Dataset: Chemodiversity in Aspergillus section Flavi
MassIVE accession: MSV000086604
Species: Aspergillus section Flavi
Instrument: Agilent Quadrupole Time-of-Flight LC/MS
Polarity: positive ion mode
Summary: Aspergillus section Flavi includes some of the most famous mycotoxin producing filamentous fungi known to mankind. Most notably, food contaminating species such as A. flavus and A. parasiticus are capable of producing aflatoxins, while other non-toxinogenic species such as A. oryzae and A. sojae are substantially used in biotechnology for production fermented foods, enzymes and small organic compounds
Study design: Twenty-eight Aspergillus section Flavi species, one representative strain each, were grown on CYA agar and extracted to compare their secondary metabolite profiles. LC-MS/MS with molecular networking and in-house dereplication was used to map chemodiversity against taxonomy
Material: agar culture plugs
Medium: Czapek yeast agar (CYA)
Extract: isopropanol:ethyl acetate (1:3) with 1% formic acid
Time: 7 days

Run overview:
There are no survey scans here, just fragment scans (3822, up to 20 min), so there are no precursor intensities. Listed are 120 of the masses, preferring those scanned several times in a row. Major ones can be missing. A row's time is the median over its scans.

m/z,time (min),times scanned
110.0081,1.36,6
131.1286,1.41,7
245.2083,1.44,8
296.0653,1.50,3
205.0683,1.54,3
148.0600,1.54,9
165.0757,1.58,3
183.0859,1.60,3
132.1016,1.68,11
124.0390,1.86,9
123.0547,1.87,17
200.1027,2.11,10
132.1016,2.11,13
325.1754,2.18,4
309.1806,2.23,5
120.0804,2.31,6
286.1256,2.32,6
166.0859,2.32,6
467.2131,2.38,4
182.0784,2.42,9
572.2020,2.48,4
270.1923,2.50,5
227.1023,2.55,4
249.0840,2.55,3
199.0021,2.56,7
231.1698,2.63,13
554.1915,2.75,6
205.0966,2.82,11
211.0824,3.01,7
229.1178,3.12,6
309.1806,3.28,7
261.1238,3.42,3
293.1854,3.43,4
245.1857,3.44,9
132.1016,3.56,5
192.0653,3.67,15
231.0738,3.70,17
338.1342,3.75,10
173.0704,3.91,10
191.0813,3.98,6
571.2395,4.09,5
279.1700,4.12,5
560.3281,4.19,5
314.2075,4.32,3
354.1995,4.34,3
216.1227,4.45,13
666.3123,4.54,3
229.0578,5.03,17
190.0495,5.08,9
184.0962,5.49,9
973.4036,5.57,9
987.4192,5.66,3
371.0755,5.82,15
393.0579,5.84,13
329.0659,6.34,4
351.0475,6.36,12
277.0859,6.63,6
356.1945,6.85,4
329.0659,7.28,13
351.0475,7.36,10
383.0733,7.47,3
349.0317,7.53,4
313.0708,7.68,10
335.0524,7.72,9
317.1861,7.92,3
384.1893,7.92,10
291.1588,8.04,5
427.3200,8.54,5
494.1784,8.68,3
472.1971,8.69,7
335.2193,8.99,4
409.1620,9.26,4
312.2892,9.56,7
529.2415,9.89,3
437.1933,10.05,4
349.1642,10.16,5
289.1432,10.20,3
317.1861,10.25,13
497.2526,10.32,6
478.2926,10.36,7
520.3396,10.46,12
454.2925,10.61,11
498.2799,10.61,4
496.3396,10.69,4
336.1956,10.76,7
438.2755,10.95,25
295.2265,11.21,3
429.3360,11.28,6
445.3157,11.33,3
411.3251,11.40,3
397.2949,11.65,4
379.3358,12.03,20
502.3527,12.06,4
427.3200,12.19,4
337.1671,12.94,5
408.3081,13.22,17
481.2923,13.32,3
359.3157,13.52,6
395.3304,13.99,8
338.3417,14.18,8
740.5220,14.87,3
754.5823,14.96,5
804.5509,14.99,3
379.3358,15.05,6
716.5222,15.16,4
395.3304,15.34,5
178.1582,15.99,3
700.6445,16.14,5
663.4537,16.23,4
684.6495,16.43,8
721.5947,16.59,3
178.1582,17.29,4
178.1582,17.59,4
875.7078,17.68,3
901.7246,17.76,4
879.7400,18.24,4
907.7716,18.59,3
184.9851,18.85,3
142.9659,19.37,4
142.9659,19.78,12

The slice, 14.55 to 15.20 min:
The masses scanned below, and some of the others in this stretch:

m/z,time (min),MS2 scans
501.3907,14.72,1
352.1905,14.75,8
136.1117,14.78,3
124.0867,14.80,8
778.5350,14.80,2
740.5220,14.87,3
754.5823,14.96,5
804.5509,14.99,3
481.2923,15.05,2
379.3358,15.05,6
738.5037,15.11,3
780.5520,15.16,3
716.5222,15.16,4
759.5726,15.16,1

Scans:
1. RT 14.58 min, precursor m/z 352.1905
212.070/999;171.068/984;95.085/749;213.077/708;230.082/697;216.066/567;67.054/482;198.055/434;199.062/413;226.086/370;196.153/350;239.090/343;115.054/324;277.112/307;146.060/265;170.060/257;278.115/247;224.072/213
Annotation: Composition C22H26NO3+; not identified further. A better scan would help confirm this.
Fragment ions: 67.054: C5H7+ | 95.085: C7H11+ | 115.054: C9H7+ | 146.060: C9H8NO+ | 170.060: C11H8NO+ loss of C11H18O2 | 171.068: C11H9NO+• | 198.055: C12H8NO2+ loss of C10H18O | 199.062: C12H9NO2+• | 212.070: C13H10NO2+ loss of C9H16O | 213.077: C13H11NO2+• | 216.066: C12H10NO3+ loss of C10H16 | 226.086: C14H12NO2+ loss of C8H14O

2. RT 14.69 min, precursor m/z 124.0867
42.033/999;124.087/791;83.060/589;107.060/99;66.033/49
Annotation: Composition C6H10N3+; not identified further.
Fragment ions: 42.033: C2H4N+ loss of C4H6N2 | 66.033: C4H4N+ loss of C2H6N2 | 83.060: C4H7N2+ loss of C2H3N | 107.060: C6H7N2+ loss of NH3 | 124.087: precursor

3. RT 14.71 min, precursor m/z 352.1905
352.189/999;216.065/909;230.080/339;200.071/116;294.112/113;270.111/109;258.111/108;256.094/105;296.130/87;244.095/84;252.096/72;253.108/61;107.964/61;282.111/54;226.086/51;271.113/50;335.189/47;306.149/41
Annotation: Composition C22H26NO3+; not identified further.
Fragment ions: 200.071: C12H10NO2+ loss of C10H16O | 216.065: C12H10NO3+ loss of C10H16 | 226.086: C14H12NO2+ loss of C8H14O | 230.080: C13H12NO3+ loss of C9H14 | 258.111: C15H16NO3+ loss of C7H10 | 270.111: C16H16NO3+ loss of C6H10 | 282.111: C17H16NO3+ loss of C5H10 | 294.112: C18H16NO3+ loss of C4H10 | 306.149: C20H20NO2+ loss of C2H6O | 352.189: precursor

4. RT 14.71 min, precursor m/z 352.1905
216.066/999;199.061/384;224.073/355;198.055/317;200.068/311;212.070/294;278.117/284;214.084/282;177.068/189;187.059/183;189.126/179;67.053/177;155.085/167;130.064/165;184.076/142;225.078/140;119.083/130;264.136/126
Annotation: Composition C22H26NO3+; not identified further.
Fragment ions: 155.085: C12H11+ loss of C10H15NO3 | 184.076: C12H10NO+ loss of C10H16O2 | 189.126: C13H17O+ loss of C9H9NO2 | 198.055: C12H8NO2+ loss of C10H18O | 212.070: C13H10NO2+ loss of C9H16O | 216.066: C12H10NO3+ loss of C10H16 | 278.117: C18H16NO2+ loss of C4H10O

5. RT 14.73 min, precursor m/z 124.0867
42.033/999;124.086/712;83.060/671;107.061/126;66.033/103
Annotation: Composition C6H10N3+; not identified further.
Fragment ions: 42.033: C2H4N+ loss of C4H6N2 | 66.033: C4H4N+ loss of C2H6N2 | 83.060: C4H7N2+ loss of C2H3N | 107.061: C6H7N2+ loss of NH3 | 124.086: precursor

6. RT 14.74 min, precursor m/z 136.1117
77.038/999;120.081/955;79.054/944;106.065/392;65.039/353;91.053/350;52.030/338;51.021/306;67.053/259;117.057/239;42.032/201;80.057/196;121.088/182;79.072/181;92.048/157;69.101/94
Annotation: Composition C9H14N+; not identified further.
Fragment ions: 65.039: C5H5+ loss of C4H9N | 77.038: C6H5+ loss of C3H9N | 79.054: C6H7+ loss of C3H7N | 106.065: C7H8N+ loss of C2H6 | 120.081: C8H10N+ loss of CH4 | 121.088: C8H11N+•

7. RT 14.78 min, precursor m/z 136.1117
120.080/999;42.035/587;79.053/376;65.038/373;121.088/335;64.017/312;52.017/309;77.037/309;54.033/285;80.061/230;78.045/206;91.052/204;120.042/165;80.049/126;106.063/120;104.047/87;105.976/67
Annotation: Composition C9H14N+; not identified further. A better scan would help confirm this.
Fragment ions: 52.017: C3H2N+ loss of C6H12 | 54.033: C3H4N+ loss of C6H10 | 64.017: C4H2N+ loss of C5H12 | 65.038: C5H5+ loss of C4H9N | 79.053: C6H7+ loss of C3H7N | 80.049: C5H6N+ loss of C4H8 | 120.080: C8H10N+ loss of CH4 | 121.088: C8H11N+•

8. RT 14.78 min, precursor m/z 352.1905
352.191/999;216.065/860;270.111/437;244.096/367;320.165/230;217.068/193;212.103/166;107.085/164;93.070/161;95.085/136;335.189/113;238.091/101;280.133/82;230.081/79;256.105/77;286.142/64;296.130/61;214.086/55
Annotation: Tentative composition C22H26NO3+.
Fragment ions: 93.070: C7H9+ | 95.085: C7H11+ | 107.085: C8H11+ | 214.086: C13H12NO2+ loss of C9H14O | 216.065: C12H10NO3+ loss of C10H16 | 230.081: C13H12NO3+ loss of C9H14 | 244.096: C14H14NO3+ loss of C8H12 | 270.111: C16H16NO3+ loss of C6H10 | 280.133: C18H18NO2+ loss of C4H8O | 286.142: C17H20NO3+ loss of C5H6 | 320.165: C21H22NO2+ loss of CH4O | 335.189: C22H25NO2+• | 352.191: precursor

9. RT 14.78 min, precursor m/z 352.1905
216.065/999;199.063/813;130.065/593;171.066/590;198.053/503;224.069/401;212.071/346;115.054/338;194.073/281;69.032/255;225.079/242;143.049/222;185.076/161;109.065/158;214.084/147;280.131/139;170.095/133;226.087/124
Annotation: Tentative composition C22H26NO3+.
Fragment ions: 109.065: C7H9O+ | 115.054: C9H7+ | 130.065: C9H8N+ | 143.049: C10H7O+ | 170.095: C12H12N+ loss of C10H14O3 | 194.073: C14H10O+• | 199.063: C12H9NO2+• | 212.071: C13H10NO2+ loss of C9H16O | 216.065: C12H10NO3+ loss of C10H16 | 226.087: C14H12NO2+ loss of C8H14O

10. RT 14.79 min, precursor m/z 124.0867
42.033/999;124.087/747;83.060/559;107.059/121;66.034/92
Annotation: Composition C6H10N3+; not identified further.
Fragment ions: 42.033: C2H4N+ loss of C4H6N2 | 66.034: C4H4N+ loss of C2H6N2 | 83.060: C4H7N2+ loss of C2H3N | 124.087: precursor

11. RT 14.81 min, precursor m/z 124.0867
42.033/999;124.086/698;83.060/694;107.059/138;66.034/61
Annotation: Composition C6H10N3+; not identified further.
Fragment ions: 42.033: C2H4N+ loss of C4H6N2 | 66.034: C4H4N+ loss of C2H6N2 | 83.060: C4H7N2+ loss of C2H3N | 124.086: precursor

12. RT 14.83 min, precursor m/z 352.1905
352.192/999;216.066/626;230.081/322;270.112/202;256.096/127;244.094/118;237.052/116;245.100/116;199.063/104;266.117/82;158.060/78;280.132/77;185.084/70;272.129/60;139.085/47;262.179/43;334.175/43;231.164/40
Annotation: Composition C22H26NO3+; not identified further.
Fragment ions: 158.060: C10H8NO+ loss of C12H18O2 | 185.084: C12H11NO+• | 199.063: C12H9NO2+• | 216.066: C12H10NO3+ loss of C10H16 | 230.081: C13H12NO3+ loss of C9H14 | 256.096: C15H14NO3+ loss of C7H12 | 266.117: C17H16NO2+ loss of C5H10O | 270.112: C16H16NO3+ loss of C6H10 | 272.129: C16H18NO3+ loss of C6H8 | 280.132: C18H18NO2+ loss of C4H8O | 352.192: precursor

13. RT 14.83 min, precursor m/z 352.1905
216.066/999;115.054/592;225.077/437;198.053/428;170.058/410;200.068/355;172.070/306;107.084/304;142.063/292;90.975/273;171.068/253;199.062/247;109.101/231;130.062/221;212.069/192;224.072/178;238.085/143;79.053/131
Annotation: Composition C22H26NO3+; not identified further.
Fragment ions: 109.101: C8H13+ | 115.054: C9H7+ | 171.068: C11H9NO+• | 199.062: C12H9NO2+• | 212.069: C13H10NO2+ loss of C9H16O | 216.066: C12H10NO3+ loss of C10H16 | 225.077: C14H11NO2+• | 238.085: C15H12NO2+ loss of C7H14O

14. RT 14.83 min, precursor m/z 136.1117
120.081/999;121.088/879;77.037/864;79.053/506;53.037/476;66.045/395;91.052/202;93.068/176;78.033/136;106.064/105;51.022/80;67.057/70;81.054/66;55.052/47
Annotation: Composition C9H14N+; not identified further. A better scan would help confirm this.
Fragment ions: 51.022: C4H3+ loss of C5H11N | 78.033: C5H4N+ loss of C4H10 | 79.053: C6H7+ loss of C3H7N | 106.064: C7H8N+ loss of C2H6 | 120.081: C8H10N+ loss of CH4 | 121.088: C8H11N+•

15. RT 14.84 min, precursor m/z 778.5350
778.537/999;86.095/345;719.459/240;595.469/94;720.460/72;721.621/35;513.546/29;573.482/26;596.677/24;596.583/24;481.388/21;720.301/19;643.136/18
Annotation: Composition C42H78NNaO8P+; not identified further. A better scan would help confirm this.

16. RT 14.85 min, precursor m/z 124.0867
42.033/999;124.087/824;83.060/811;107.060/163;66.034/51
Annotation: Composition C6H10N3+; not identified further.
Fragment ions: 42.033: C2H4N+ loss of C4H6N2 | 66.034: C4H4N+ loss of C2H6N2 | 83.060: C4H7N2+ loss of C2H3N | 107.060: C6H7N2+ loss of NH3 | 124.087: precursor

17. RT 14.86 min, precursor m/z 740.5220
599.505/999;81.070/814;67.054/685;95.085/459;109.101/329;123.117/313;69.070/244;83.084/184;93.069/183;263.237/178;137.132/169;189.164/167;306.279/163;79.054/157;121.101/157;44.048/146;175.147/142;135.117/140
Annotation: Level 3: PE 36:4 | C41H74NO8P | [M+H]+.
Fragment ions: 67.054: C5H7+ | 69.070: C5H9+ | 79.054: C6H7+ | 81.070: C6H9+ | 83.084: C6H11+ | 95.085: C7H11+ | 109.101: C8H13+ | 121.101: C9H13+ | 123.117: C9H15+ | 135.117: C10H15+ | 137.132: C10H17+ | 189.164: C14H21+ | 263.237: C18H31O+ | 306.279: C20H36NO+ | 599.505: C39H67O4+ loss of C2H8NO4P

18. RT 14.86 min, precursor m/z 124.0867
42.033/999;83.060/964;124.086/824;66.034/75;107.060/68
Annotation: Composition C6H10N3+; not identified further.
Fragment ions: 42.033: C2H4N+ loss of C4H6N2 | 66.034: C4H4N+ loss of C2H6N2 | 83.060: C4H7N2+ loss of C2H3N | 107.060: C6H7N2+ loss of NH3 | 124.086: precursor

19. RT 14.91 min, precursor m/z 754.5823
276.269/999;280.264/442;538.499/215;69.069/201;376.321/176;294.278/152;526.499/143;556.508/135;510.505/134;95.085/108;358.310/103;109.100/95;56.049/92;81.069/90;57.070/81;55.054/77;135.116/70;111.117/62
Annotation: Likely formula C43H79NO9 ([M+H]+, ion C43H80NO9+).
Fragment ions: 55.054: C4H7+ | 56.049: C3H6N+ | 57.070: C4H9+ | 69.069: C5H9+ | 81.069: C6H9+ | 95.085: C7H11+ | 109.100: C8H13+ | 111.117: C8H15+ | 135.116: C10H15+ | 276.269: C19H34N+ | 280.264: C18H34NO+ | 294.278: C19H36NO+ | 358.310: C24H40NO+ | 376.321: C24H42NO2+ | 526.499: C36H64NO+ | 556.508: C37H66NO2+ loss of C6H14O7

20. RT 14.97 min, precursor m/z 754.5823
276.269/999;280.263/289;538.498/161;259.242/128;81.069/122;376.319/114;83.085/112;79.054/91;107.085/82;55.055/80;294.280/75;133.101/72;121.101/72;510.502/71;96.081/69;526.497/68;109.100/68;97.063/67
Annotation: Likely formula C43H79NO9 ([M+H]+, ion C43H80NO9+).
Fragment ions: 79.054: C6H7+ | 81.069: C6H9+ | 83.085: C6H11+ | 96.081: C6H10N+ | 107.085: C8H11+ | 109.100: C8H13+ | 121.101: C9H13+ | 133.101: C10H13+ | 259.242: C19H31+ | 276.269: C19H34N+ | 280.263: C18H34NO+ | 294.280: C19H36NO+ | 376.319: C24H42NO2+ | 510.502: C36H64N+ | 526.497: C36H64NO+

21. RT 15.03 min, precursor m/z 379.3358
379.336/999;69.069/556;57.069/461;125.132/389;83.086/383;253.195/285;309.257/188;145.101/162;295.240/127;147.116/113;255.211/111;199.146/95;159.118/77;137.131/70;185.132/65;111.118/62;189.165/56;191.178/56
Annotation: Likely Ergosterol, CC(C)C(C)C=CC(C)C1CCC2C3=CC=C4CC(O)CCC4(C)C3CCC21C or a close isomer (C28H44O, [M+H-H2O]+).
Fragment ions: 57.069: C4H9+ | 69.069: C5H9+ | 83.086: C6H11+ | 125.132: C9H17+ | 145.101: C11H13+ | 147.116: C11H15+ | 185.132: C14H17+ loss of C14H26 | 253.195: C19H25+ loss of C9H18 | 255.211: C19H27+ loss of C9H16 | 295.240: C22H31+ loss of C6H12 | 309.257: C23H33+ loss of C5H10 | 379.336: precursor
Structure candidates for C28H44O [M+H-H2O]+, most likely first: 35% Ergosterol, CC(C)C(C)C=CC(C)C1CCC2C3=CC=C4CC(O)CCC4(C)C3CCC21C | 65% something else

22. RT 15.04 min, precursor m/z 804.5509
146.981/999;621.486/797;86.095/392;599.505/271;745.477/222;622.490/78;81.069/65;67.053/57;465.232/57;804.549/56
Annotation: Tentatively the lipid PC 36:4 (C44H80NO8P, [M+Na]+).
Fragment ions: 67.053: C5H7+ | 81.069: C6H9+ | 86.095: C5H12N+ | 146.981: C2H5NaO4P+ | 745.477: C41H71NaO8P+ loss of C3H9N | 804.549: precursor

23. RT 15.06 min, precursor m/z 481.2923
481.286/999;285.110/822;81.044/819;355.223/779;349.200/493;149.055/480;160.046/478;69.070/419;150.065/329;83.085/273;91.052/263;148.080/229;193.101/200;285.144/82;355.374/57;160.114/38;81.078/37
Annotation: Low-mass fragments fit 83.085 C6H11+, 81.044 C4H5N2+, 69.070 C5H9+. No formula scored well. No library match.

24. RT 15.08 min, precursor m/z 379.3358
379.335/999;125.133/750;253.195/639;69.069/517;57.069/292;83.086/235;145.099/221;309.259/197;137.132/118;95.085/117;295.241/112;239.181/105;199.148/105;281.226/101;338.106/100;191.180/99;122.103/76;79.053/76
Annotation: [M+H-H2O]+ of C28H44O; best candidate, uncertain: Ergosterol, CC(C)C(C)C=CC(C)C1CCC2C3=CC=C4CC(O)CCC4(C)C3CCC21C. Class: Steroids and steroid derivatives. A better scan would help confirm this.
Fragment ions: 57.069: C4H9+ | 69.069: C5H9+ | 79.053: C6H7+ | 83.086: C6H11+ | 95.085: C7H11+ | 125.133: C9H17+ | 137.132: C10H17+ | 191.180: C14H23+ loss of C14H20 | 199.148: C15H19+ loss of C13H24 | 253.195: C19H25+ loss of C9H18 | 281.226: C21H29+ loss of C7H14 | 295.241: C22H31+ loss of C6H12 | 379.335: precursor
Structure candidates for C28H44O [M+H-H2O]+, most likely first: 68% Ergosterol, CC(C)C(C)C=CC(C)C1CCC2C3=CC=C4CC(O)CCC4(C)C3CCC21C | 32% something else

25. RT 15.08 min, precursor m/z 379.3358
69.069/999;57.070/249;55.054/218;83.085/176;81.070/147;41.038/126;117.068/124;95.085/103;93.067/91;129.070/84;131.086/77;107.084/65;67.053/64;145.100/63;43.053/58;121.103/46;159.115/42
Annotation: Composition C28H43+; not identified further. Class: Steroids and steroid derivatives. A better scan would help confirm this.
Fragment ions: 41.038: C3H5+ | 43.053: C3H7+ | 55.054: C4H7+ | 57.070: C4H9+ | 67.053: C5H7+ | 69.069: C5H9+ | 81.070: C6H9+ | 83.085: C6H11+ | 95.085: C7H11+ | 129.070: C10H9+ | 131.086: C10H11+ | 145.100: C11H13+
Structure candidates, most likely first: 23% Ergosterol, CC(C)C(C)C=CC(C)C1CCC2C3=CC=C4CC(O)CCC4(C)C3CCC21C as [M+H-H2O]+ | 7% CC(C)C(C)C=CC(C)C1CCC2C3C(O)C=C4CC(O)CCC4(C)C3CCC12C as [M+H-2H2O]+ | 4% CC1=C(C=CC2=CCCC3(C)C2CCC3C(C)C=CC(C)C(C)C)CC(O)CC1 as [M+H-H2O]+ | 3% ergosta-7,22-diene-3beta,6beta-diol, CC(C)C(C)C=CC(C)C1CCC2C3=CC(O)C4CC(O)CCC4(C)C3CCC21C as [M+H-2H2O]+ | 63% something else

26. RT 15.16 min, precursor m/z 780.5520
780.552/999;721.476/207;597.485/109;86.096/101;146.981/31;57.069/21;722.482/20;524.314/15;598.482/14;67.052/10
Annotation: Probably PC 36:5, C44H79NO8P, as [M]+.
Fragment ions: 57.069: C4H9+ | 86.096: C5H12N+ | 524.314: C28H47NO6P+ | 721.476: C41H70O8P+ loss of C3H9N | 780.552: precursor

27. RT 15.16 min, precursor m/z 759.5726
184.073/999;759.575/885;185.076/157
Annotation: Probably PC 34:2, C42H80NO8P, as [M+H]+. The selected precursor is its M+1 isotope peak.

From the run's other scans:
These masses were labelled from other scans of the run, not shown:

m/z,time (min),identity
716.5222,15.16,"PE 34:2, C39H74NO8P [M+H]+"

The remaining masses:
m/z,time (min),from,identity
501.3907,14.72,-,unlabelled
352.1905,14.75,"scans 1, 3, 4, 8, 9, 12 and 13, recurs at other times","probably C22H26NO3+ (perhaps background, or a peak's tail)"
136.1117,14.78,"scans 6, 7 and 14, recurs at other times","C9H14N+ (perhaps background, or a peak's tail)"
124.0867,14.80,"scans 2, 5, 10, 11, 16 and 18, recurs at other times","C6H10N3+ (perhaps background, or a peak's tail)"
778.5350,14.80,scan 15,probably C42H78NNaO8P+
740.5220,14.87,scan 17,"PE 36:4, C41H74NO8P [M+H]+"
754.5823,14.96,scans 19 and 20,probably C43H79NO9 [M+H]+
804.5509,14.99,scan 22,"tentatively PC 36:4, C44H80NO8P [M+Na]+"
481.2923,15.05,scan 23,unlabelled
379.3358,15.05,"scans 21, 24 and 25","likely Ergosterol or an isomer, C28H44O [M+H-H2O]+"
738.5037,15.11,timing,probably [M+Na]+ of the molecule that gives 716.5222 (PE 34:2)
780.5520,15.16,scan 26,"likely PC 36:5, C44H79NO8P [M]+"
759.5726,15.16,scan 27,perhaps an isotope peak of C42H81NO8P+

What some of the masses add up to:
- At 15.16 min, 2 masses probably come from one molecule, PE 34:2 (C39H74NO8P): 716.5222 [M+H]+ and 738.5037 [M+Na]+.